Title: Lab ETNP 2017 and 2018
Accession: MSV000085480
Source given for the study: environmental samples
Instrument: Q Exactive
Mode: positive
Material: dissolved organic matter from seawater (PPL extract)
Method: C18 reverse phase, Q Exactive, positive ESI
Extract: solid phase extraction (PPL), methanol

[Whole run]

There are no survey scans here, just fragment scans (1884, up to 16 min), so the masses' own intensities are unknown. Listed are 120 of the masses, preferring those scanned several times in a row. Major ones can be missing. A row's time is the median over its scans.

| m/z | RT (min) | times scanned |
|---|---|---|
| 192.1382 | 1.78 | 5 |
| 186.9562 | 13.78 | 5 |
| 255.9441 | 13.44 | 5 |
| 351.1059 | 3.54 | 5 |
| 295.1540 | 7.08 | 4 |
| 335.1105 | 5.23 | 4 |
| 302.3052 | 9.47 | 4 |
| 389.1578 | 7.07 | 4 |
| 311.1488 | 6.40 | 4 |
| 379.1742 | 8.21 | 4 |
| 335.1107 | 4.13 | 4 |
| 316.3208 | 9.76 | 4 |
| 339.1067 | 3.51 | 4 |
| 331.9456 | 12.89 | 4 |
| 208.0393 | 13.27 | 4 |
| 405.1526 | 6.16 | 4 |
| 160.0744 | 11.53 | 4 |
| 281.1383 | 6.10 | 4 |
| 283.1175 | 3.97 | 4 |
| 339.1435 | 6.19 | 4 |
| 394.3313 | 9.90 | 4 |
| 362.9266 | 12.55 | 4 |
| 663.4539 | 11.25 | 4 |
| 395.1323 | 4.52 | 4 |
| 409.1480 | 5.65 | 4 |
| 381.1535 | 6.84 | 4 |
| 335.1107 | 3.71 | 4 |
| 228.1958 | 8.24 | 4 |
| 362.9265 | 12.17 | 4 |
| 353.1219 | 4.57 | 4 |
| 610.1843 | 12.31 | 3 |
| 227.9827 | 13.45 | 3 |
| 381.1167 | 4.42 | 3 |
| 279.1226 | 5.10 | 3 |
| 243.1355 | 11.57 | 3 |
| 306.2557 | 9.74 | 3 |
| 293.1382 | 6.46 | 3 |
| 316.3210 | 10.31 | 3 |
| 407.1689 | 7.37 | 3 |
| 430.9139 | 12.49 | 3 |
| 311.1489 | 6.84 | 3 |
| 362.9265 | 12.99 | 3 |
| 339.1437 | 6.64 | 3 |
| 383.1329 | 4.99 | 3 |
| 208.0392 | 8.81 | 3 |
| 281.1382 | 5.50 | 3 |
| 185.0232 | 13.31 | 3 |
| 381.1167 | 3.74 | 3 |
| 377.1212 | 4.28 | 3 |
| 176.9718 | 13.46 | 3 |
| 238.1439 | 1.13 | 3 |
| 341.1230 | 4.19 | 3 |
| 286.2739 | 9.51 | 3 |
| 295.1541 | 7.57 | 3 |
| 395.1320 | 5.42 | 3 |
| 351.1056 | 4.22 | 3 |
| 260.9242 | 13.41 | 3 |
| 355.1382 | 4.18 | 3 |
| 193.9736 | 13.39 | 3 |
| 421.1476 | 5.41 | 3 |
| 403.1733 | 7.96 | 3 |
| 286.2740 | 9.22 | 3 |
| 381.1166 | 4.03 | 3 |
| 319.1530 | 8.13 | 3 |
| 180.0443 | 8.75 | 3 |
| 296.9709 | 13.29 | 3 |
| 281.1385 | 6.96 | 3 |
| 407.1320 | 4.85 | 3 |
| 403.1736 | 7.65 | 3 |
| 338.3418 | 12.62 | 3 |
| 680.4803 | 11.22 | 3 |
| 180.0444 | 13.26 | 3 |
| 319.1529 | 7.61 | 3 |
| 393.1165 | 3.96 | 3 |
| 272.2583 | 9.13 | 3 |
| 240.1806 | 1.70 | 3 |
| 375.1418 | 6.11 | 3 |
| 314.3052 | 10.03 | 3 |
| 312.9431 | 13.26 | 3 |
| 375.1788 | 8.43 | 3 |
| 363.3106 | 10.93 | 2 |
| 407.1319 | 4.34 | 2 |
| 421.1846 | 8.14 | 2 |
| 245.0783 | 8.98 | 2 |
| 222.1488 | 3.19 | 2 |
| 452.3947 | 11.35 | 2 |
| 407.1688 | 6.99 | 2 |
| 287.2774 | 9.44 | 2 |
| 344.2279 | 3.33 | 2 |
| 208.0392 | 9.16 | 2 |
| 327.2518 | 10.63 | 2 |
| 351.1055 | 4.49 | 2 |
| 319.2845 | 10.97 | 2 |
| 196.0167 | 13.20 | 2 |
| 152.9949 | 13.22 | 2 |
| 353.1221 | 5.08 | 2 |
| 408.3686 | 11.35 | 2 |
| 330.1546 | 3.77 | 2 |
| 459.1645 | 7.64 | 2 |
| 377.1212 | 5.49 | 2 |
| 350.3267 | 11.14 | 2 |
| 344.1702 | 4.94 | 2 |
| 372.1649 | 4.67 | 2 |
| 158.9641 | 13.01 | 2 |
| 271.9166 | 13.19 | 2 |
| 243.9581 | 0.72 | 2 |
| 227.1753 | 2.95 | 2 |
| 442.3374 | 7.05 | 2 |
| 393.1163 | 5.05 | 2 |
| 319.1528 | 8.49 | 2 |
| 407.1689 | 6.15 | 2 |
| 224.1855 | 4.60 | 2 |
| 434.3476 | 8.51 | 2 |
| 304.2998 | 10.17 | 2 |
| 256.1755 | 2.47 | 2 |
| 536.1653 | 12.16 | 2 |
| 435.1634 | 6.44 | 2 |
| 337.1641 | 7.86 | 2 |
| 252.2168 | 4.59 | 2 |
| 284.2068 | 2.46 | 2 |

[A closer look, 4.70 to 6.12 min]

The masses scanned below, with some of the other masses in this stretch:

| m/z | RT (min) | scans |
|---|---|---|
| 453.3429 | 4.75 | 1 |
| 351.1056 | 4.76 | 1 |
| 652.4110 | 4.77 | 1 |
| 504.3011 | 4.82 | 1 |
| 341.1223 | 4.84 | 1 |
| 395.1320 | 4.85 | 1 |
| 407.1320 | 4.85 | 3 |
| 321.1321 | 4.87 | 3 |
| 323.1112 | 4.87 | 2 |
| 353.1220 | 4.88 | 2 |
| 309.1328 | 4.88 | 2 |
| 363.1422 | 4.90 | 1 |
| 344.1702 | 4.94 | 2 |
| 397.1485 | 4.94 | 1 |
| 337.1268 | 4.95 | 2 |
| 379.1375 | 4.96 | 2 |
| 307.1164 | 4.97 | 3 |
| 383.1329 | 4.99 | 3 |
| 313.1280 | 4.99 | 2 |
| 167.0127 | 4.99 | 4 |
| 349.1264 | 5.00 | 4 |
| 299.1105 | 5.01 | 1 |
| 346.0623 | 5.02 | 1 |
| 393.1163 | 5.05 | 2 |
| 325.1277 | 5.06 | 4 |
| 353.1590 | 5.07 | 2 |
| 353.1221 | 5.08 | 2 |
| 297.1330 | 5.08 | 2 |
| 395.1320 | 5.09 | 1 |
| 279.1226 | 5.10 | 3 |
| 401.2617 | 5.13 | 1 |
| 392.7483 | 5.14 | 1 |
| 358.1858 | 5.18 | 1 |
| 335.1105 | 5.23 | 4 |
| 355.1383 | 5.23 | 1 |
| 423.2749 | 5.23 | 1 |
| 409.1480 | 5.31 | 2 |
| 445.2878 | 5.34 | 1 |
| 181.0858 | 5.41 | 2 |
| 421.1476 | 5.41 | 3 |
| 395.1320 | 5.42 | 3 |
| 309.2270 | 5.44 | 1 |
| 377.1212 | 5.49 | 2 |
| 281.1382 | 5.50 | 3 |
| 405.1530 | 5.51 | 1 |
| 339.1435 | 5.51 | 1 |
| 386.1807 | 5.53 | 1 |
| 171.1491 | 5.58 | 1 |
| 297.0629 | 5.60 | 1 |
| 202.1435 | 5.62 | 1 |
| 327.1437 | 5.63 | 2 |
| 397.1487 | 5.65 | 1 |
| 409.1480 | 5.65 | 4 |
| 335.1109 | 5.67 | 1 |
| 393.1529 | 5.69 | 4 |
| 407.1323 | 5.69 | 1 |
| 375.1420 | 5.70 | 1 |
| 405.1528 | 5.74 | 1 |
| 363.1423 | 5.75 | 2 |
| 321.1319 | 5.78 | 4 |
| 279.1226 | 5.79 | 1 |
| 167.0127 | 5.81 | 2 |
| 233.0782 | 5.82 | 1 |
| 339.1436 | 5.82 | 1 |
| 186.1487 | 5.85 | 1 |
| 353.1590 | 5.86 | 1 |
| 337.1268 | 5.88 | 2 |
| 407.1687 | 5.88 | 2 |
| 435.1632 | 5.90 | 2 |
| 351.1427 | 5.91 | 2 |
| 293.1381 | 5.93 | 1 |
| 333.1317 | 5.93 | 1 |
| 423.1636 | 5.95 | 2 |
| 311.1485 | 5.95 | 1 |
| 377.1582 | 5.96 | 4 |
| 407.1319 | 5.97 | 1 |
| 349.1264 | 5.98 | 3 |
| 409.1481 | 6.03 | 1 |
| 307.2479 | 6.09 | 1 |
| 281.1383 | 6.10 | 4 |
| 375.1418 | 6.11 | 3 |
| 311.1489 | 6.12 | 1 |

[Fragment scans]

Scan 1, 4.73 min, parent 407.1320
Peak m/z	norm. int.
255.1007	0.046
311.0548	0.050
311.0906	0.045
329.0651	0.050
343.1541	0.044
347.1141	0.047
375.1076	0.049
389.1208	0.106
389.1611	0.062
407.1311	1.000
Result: Neutral losses: H2O to 389.1208.

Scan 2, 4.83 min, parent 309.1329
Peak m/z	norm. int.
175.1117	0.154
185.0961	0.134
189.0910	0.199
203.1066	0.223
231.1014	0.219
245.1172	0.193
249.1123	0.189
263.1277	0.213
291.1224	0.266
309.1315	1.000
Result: The ion is C16H21O6+. (p = 1.00).
Peaks: 175.1117 C12H15O+; 185.0961 C13H13O+; 189.0910 C12H13O2+; 203.1066 C13H15O2+; 231.1014 C14H15O3+; 245.1172 C15H17O3+; 249.1123 C14H17O4+; 263.1277 C15H19O4+; 291.1224 C16H19O5+; 309.1315 precursor

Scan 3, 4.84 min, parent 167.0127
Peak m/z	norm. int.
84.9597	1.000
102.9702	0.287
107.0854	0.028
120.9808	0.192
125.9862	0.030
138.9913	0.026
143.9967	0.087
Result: Reads as inorganic or metal-containing ion. (p = 0.80)

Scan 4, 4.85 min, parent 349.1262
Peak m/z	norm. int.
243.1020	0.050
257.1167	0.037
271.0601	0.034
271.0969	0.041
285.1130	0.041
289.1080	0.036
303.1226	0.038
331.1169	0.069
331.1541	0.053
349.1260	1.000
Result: Tentative composition C16H22NaO7+.

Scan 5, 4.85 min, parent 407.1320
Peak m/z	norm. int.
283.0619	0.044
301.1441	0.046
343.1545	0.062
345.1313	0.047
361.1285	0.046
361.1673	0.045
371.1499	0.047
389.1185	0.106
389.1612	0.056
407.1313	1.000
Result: Tentative composition C18H24NaO9+. This ion alone may not settle the call.

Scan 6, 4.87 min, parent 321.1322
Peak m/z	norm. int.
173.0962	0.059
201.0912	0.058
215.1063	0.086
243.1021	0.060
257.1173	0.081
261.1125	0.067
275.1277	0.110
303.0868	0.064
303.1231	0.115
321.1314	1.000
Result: Neutral losses: CH2O2 to 275.1277, CH2O2 + H2O to 257.1173. Ranked ion formulas (unconfirmed): C17H21O6+ 0.88. The first would be C17H20O6 as [M+H]+. If C17H21O6+: assigned ions: 303.1231 C17H19O5+, 275.1277 C16H19O4+, 261.1125 C15H17O4+, 257.1173 C16H17O3+, 243.1021 C15H15O3+, 215.1063 C14H15O2+, 201.0912 C13H13O2+, 173.0962 C12H13O+.

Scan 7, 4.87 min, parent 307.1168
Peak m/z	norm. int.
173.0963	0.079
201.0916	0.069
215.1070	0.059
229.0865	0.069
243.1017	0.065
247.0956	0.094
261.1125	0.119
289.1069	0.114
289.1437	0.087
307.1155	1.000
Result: Neutral losses: H2O to 289.1069, CH2O2 to 261.1125, C2H4O2 to 247.0956, CH2O2 + H2O to 243.1017.

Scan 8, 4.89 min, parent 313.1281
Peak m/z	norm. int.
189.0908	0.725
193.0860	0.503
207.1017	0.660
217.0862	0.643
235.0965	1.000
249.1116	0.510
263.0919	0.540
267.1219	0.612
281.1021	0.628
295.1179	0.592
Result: C15H21O7+; most likely C15H20O7 as [M+H]+. No structure assigned. (p = 0.94).
Peaks: 189.0908 C12H13O2+; 193.0860 C11H13O3+; 207.1017 C12H15O3+; 217.0862 C13H13O3+; 235.0965 C13H15O4+; 249.1116 C14H17O4+; 263.0919 C14H15O5+; 267.1219 C14H19O5+; 281.1021 C14H17O6+; 295.1179 C15H19O6+

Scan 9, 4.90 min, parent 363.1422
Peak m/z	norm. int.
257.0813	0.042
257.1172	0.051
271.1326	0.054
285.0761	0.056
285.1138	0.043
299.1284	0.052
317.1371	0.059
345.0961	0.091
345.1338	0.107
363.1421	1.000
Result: Tentative composition C19H23O7+. This scan alone may not settle the call. (p = 0.60).
Chance of each structure for C19H22O7 [M+H]+: Nagilactone C, CC(C)c1oc(=O)cc2c1C(O)C1OC(=O)C3(C)C(O)C4OC4C2(C)C13, p=11%; C=C1CC23CC1(O)CCC2C1C2OC(=O)OC(C)(C4OC24)C1C3C(=O)O, p=6%; other, p=83%
Peaks: 257.0813 C15H13O4+; 257.1172 C16H17O3+; 271.1326 C17H19O3+; 285.0761 C16H13O5+; 299.1284 C18H19O4+; 345.1338 C19H21O6+; 363.1421 precursor

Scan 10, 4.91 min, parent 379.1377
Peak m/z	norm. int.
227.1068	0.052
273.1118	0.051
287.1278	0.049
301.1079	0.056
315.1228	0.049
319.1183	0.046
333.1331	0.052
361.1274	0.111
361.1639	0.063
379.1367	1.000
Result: The ion is C19H23O8+. This scan alone may not settle the call. (p = 0.97).
Peaks: 227.1068 C15H15O2+; 273.1118 C16H17O4+; 287.1278 C17H19O4+; 301.1079 C17H17O5+; 315.1228 C18H19O5+; 319.1183 C17H19O6+; 333.1331 C18H21O6+; 361.1274 C19H21O7+; 379.1367 precursor

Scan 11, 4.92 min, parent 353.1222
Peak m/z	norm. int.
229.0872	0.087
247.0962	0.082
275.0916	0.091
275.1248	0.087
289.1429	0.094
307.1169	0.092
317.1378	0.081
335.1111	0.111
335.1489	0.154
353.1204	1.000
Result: Neutral losses: H2O to 335.1111, CH2O2 to 307.1169.

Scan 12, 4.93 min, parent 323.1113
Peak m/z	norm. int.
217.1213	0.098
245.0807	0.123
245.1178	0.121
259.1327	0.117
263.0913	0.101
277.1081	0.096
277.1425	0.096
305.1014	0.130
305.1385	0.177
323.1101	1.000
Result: Neutral losses: H2O to 305.1014, C2H4O2 to 263.0913.

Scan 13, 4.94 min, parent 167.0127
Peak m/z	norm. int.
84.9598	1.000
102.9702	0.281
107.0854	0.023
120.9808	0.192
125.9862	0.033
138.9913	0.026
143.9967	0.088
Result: Reads as inorganic or metal-containing ion. (p = 0.80)

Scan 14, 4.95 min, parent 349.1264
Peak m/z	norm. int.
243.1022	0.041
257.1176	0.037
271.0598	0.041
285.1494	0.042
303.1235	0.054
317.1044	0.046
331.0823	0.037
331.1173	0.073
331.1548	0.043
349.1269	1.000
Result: Not annotated.

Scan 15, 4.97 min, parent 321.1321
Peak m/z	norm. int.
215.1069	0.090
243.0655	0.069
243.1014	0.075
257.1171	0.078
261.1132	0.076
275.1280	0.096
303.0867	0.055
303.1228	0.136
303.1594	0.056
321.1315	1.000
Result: C17H21O6+; most likely C17H20O6 as [M+H]+. No structure assigned. (p = 0.81).
Peaks: 215.1069 C14H15O2+; 243.0655 C14H11O4+; 243.1014 C15H15O3+; 257.1171 C16H17O3+; 261.1132 C15H17O4+; 275.1280 C16H19O4+; 303.1228 C17H19O5+; 321.1315 precursor

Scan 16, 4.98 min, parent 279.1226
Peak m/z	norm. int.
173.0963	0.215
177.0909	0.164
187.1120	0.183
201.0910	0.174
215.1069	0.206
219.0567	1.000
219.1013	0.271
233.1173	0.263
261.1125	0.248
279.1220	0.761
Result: The ion is C15H19O5+. (p = 1.00).
Peaks: 173.0963 C12H13O+; 177.0909 C11H13O2+; 187.1120 C13H15O+; 201.0910 C13H13O2+; 215.1069 C14H15O2+; 219.1013 C13H15O3+; 233.1173 C14H17O3+; 261.1125 C15H17O4+; 279.1220 precursor

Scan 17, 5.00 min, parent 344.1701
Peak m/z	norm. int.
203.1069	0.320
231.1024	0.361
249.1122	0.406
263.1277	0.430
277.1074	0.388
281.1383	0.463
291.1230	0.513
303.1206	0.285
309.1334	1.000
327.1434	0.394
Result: C16H26NO7+; most likely C16H22O7 as [M+NH4]+. No structure assigned. (p = 0.98).
Peaks: 203.1069 C13H15O2+; 231.1024 C14H15O3+; 249.1122 C14H17O4+; 263.1277 C15H19O4+; 277.1074 C15H17O5+; 281.1383 C15H21O5+; 291.1230 C16H19O5+; 309.1334 C16H21O6+; 327.1434 C16H23O7+

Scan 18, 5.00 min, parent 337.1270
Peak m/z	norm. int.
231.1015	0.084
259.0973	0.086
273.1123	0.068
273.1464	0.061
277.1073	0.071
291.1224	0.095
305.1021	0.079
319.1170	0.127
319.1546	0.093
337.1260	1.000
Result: Neutral losses: H2O to 319.1170, CH4O to 305.1021, CH2O2 to 291.1224.

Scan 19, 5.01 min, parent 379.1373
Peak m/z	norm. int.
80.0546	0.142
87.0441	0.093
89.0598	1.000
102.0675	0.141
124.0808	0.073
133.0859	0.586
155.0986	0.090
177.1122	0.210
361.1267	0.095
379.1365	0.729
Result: By mass alone: 133.0859 C6H13O3+, 89.0598 C4H9O2+, 87.0441 C4H7O2+. Possible markers: 133.0859 (polyethylene glycol unit), 89.0598 (polyethylene glycol unit).

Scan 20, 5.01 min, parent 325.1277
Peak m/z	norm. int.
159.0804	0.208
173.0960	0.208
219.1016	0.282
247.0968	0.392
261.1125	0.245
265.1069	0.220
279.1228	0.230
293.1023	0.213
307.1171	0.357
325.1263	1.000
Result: C16H21O7+; most likely C16H20O7 as [M+H]+. No structure assigned. (p = 0.87).
Peaks: 159.0804 C11H11O+; 173.0960 C12H13O+; 219.1016 C13H15O3+; 247.0968 C14H15O4+; 261.1125 C15H17O4+; 265.1069 C14H17O5+; 279.1228 C15H19O5+; 293.1023 C15H17O6+; 307.1171 C16H19O6+; 325.1263 precursor

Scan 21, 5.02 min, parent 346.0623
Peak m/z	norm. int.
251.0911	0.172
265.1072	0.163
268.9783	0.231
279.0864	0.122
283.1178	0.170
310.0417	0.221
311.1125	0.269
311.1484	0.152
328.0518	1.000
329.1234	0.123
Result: Neutral losses: H2O to 328.0518, 2 H2O to 310.0417. Ranked ion formulas (unconfirmed): C13H17ClN3O4S+ 0.20.

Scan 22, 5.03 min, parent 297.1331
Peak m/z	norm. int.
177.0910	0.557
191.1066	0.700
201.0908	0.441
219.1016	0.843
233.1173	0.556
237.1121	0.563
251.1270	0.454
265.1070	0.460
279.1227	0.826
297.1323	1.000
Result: C15H21O6+; most likely C15H20O6 as [M+H]+. No structure assigned. (p = 0.80).
Peaks: 177.0910 C11H13O2+; 191.1066 C12H15O2+; 201.0908 C13H13O2+; 219.1016 C13H15O3+; 233.1173 C14H17O3+; 237.1121 C13H17O4+; 251.1270 C14H19O4+; 265.1070 C14H17O5+; 279.1227 C15H19O5+; 297.1323 precursor

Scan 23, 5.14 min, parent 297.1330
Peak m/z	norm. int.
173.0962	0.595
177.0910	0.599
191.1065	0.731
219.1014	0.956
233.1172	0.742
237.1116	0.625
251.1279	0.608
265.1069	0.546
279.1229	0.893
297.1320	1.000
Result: C15H21O6+; most likely C15H20O6 as [M+H]+. No structure assigned. (p = 0.92).
Peaks: 173.0962 C12H13O+; 177.0910 C11H13O2+; 191.1065 C12H15O2+; 219.1014 C13H15O3+; 233.1172 C14H17O3+; 237.1116 C13H17O4+; 251.1279 C14H19O4+; 265.1069 C14H17O5+; 279.1229 C15H19O5+; 297.1320 precursor

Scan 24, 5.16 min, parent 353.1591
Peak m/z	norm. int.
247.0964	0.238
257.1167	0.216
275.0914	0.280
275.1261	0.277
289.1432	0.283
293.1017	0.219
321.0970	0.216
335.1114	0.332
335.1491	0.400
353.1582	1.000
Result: C18H25O7+; most likely C18H24O7 as [M+H]+. No structure assigned. (p = 0.93).
Peaks: 247.0964 C14H15O4+; 257.1167 C16H17O3+; 275.0914 C15H15O5+; 289.1432 C17H21O4+; 293.1017 C15H17O6+; 335.1491 C18H23O6+; 353.1582 precursor

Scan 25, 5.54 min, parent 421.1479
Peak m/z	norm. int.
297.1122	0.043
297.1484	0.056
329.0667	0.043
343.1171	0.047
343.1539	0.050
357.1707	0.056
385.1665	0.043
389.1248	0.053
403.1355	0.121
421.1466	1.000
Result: Unknown.

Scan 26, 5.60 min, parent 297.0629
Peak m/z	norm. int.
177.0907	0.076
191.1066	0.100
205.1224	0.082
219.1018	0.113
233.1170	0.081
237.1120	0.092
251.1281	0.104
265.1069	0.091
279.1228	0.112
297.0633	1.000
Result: Reads as inorganic or metal-containing ion. This scan alone may not settle the call. (p = 0.78)

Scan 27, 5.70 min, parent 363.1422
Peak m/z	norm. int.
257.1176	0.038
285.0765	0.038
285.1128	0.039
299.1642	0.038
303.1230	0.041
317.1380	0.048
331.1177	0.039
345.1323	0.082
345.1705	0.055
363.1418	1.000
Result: Tentative composition C19H23O7+. This scan alone may not settle the call. (p = 0.84).
Peaks: 257.1176 C16H17O3+; 285.0765 C16H13O5+; 285.1128 C17H17O4+; 303.1230 C17H19O5+; 317.1380 C18H21O5+; 331.1177 C18H19O6+; 345.1323 C19H21O6+; 363.1418 precursor

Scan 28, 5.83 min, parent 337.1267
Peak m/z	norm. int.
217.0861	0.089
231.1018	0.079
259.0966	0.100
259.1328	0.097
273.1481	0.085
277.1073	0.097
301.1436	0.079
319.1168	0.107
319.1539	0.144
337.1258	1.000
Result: Neutral losses: H2O to 319.1168.

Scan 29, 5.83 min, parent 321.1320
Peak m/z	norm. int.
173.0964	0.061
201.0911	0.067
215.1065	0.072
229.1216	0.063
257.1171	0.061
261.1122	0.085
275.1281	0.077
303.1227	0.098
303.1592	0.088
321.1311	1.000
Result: Neutral losses: H2O to 303.1227, CH2O2 + H2O to 257.1171.

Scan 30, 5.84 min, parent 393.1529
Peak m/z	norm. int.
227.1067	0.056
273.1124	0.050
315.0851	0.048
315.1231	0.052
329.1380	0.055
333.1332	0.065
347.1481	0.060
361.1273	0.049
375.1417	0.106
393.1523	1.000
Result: C20H25O8+; most likely C20H24O8 as [M+H]+. No structure assigned. This scan alone may not settle the call. (p = 0.71).
Peaks: 227.1067 C15H15O2+; 273.1124 C16H17O4+; 315.1231 C18H19O5+; 329.1380 C19H21O5+; 333.1332 C18H21O6+; 347.1481 C19H23O6+; 361.1273 C19H21O7+; 393.1523 precursor

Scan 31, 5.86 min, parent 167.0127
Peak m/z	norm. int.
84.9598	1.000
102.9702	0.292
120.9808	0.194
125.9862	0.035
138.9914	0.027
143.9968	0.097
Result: Reads as inorganic or metal-containing ion. (p = 0.80)

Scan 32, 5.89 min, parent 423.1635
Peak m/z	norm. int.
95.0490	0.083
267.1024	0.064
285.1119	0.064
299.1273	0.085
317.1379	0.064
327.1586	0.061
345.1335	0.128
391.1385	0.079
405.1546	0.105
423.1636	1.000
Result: C21H27O9+; most likely C21H26O9 as [M+H]+. No structure assigned. This scan alone may not settle the call. (p = 0.78).
Peaks: 95.0490 C6H7O+; 285.1119 C17H17O4+; 299.1273 C18H19O4+; 317.1379 C18H21O5+; 327.1586 C20H23O4+; 345.1335 C19H21O6+; 391.1385 C20H23O8+; 405.1546 C21H25O8+; 423.1636 precursor

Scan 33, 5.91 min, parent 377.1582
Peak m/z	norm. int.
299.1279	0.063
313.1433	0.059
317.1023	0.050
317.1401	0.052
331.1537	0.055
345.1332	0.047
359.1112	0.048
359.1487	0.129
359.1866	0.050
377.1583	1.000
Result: The ion is C20H25O7+. This scan alone may not settle the call. (p = 0.95).
Chance of each structure for C20H24O7 [M+H]+: Ailanthone, C=C1C(O)C2(O)OCC34C(CC5C(C)=CC(=O)C(O)C5(C)C23)OC(=O)CC14, p=10%; other, p=90%
Peaks: 299.1279 C18H19O4+; 313.1433 C19H21O4+; 317.1023 C17H17O6+; 331.1537 C19H23O5+; 345.1332 C19H21O6+; 359.1487 C20H23O6+; 377.1583 precursor

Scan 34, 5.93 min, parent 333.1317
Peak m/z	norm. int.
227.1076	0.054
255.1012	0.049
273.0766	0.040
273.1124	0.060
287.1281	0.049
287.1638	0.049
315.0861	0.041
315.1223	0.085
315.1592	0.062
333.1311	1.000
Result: Neutral losses: H2O to 315.1223.

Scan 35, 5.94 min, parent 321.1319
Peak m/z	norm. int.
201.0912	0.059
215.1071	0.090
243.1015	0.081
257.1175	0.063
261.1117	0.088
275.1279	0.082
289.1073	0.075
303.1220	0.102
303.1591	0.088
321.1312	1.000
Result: Neutral losses: H2O to 303.1220, C2H4O2 to 261.1117.

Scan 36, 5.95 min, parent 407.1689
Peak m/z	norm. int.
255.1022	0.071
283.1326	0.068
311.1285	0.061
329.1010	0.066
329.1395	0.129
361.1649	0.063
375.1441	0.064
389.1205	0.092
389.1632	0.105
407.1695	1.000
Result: C21H27O8+; most likely C21H26O8 as [M+H]+. No structure assigned. This scan alone may not settle the call. (p = 0.74).
Peaks: 255.1022 C16H15O3+; 283.1326 C18H19O3+; 311.1285 C19H19O4+; 329.1010 C18H17O6+; 329.1395 C19H21O5+; 361.1649 C20H25O6+; 375.1441 C20H23O7+; 407.1695 precursor

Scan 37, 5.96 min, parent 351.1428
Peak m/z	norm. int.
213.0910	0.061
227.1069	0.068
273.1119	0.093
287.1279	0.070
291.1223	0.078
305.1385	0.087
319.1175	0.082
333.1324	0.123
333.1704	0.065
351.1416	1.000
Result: Neutral losses: H2O to 333.1324, CH4O to 319.1175, CH2O2 to 305.1385, C2H4O2 to 291.1223. Ranked ion formulas (unconfirmed): C18H23O7+ 0.84; C17H20N4NaO3+ 0.11. The first would be C18H22O7 as [M+H]+. If C18H23O7+: assigned product ions: 333.1324 C18H21O6+, 319.1175 C17H19O6+, 305.1385 C17H21O5+, 291.1223 C16H19O5+, 287.1279 C17H19O4+, 273.1119 C16H17O4+, 227.1069 C15H15O2+, 213.0910 C14H13O2+.

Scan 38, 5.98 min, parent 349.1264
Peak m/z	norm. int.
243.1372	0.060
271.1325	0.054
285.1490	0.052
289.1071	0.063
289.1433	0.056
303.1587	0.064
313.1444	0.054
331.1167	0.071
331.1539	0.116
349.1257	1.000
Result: Tentative composition C16H22NaO7+. This ion alone may not settle the call.

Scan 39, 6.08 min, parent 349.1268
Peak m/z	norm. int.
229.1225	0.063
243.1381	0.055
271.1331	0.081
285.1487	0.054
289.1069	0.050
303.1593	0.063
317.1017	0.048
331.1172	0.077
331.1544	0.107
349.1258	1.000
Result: Tentative composition C16H22NaO7+. This ion alone may not settle the call.

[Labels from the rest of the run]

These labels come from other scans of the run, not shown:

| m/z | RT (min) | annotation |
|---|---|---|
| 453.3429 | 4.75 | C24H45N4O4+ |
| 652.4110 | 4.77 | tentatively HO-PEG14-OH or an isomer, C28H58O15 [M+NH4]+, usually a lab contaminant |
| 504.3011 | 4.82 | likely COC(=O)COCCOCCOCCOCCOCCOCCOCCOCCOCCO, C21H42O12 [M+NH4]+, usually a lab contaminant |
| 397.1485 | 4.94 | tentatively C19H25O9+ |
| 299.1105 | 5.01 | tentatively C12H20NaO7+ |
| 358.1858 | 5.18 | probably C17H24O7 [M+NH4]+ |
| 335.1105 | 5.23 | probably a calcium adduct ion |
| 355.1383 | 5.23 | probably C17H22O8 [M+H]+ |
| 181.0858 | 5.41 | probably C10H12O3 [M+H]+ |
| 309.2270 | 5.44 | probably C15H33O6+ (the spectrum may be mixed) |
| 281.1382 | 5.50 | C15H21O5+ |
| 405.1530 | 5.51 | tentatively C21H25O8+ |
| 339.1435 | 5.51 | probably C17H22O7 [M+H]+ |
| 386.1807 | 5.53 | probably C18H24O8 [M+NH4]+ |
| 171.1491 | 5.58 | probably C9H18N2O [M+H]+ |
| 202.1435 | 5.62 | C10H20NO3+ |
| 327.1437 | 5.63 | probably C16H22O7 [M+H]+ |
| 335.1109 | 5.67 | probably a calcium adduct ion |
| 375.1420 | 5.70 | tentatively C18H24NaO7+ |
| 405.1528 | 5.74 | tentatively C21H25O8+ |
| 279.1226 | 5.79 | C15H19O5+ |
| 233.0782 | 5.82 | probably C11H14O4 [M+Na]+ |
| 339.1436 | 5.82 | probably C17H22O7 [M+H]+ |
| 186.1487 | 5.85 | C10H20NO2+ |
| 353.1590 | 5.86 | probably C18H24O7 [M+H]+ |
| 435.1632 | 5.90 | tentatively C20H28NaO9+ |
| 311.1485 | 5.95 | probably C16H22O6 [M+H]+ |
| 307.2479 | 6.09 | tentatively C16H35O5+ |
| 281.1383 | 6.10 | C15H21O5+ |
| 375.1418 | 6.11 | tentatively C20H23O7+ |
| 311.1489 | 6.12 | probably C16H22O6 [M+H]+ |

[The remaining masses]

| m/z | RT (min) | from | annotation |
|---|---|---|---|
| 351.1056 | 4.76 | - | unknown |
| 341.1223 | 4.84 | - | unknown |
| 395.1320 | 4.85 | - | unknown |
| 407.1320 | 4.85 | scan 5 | tentatively C18H24NaO9+ |
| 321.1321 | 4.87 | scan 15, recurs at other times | probably C17H20O6 [M+H]+ (perhaps background, or a peak's tail) |
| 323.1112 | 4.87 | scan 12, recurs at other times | unknown (perhaps background, or a peak's tail) |
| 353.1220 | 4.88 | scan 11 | unknown |
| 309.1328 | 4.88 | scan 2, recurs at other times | C16H21O6+ (perhaps background, or a peak's tail) |
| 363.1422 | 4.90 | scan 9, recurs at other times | tentatively C19H23O7+ (perhaps background, or a peak's tail) |
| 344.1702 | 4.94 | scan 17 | probably C16H22O7 [M+NH4]+ |
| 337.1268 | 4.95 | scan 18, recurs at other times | unknown (perhaps background, or a peak's tail) |
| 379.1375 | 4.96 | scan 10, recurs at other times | probably C19H23O8+ (perhaps background, or a peak's tail) |
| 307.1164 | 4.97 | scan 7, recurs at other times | unknown (perhaps background, or a peak's tail) |
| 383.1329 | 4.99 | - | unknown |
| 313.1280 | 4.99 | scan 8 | probably C15H20O7 [M+H]+ |
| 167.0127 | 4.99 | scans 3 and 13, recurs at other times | probably an inorganic or metal-containing ion (perhaps background, or a peak's tail) |
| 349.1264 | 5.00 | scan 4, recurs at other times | tentatively C16H22NaO7+ (perhaps background, or a peak's tail) |
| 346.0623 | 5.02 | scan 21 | unknown |
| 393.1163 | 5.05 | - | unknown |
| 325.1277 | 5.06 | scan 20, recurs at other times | probably C16H20O7 [M+H]+ (perhaps background, or a peak's tail) |
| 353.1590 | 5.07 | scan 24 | probably C18H24O7 [M+H]+ |
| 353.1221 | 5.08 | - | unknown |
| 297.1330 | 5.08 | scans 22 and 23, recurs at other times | probably C15H20O6 [M+H]+ (perhaps background, or a peak's tail) |
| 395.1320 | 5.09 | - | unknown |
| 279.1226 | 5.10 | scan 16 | C15H19O5+ |
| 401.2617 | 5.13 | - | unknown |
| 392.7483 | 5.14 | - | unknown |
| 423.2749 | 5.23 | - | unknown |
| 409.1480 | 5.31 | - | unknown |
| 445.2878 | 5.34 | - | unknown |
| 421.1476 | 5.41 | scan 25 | unknown |
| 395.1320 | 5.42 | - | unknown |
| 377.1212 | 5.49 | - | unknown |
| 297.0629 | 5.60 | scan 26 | probably an inorganic or metal-containing ion |
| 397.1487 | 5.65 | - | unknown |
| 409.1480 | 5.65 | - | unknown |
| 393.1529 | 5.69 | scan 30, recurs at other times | probably C20H24O8 [M+H]+ (perhaps background, or a peak's tail) |
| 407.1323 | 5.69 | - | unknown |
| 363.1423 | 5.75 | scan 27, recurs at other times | tentatively C19H23O7+ (perhaps background, or a peak's tail) |
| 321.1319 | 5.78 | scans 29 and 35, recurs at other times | unknown (perhaps background, or a peak's tail) |
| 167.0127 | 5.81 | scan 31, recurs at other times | probably an inorganic or metal-containing ion (perhaps background, or a peak's tail) |
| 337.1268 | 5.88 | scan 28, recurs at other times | unknown (perhaps background, or a peak's tail) |
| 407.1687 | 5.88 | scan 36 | probably C21H26O8 [M+H]+ |
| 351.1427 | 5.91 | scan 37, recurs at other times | unknown (perhaps background, or a peak's tail) |
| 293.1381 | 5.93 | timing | probably [M+H-H2O]+ of the molecule that gives 311.1485 (C16H22O6) |
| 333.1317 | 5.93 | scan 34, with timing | probably [M+Na]+ of the molecule that gives 311.1485 (C16H22O6) |
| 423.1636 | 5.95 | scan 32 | probably C21H26O9 [M+H]+ |
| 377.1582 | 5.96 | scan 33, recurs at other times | probably C20H25O7+ (perhaps background, or a peak's tail) |
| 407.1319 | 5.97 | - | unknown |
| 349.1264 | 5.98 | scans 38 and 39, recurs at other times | tentatively C16H22NaO7+ (perhaps background, or a peak's tail) |
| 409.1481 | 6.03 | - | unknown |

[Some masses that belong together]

- At 5.95 min, 3 masses probably come from one molecule, C16H22O6: 311.1485 [M+H]+, 333.1317 [M+Na]+ and 293.1381 [M+H-H2O]+.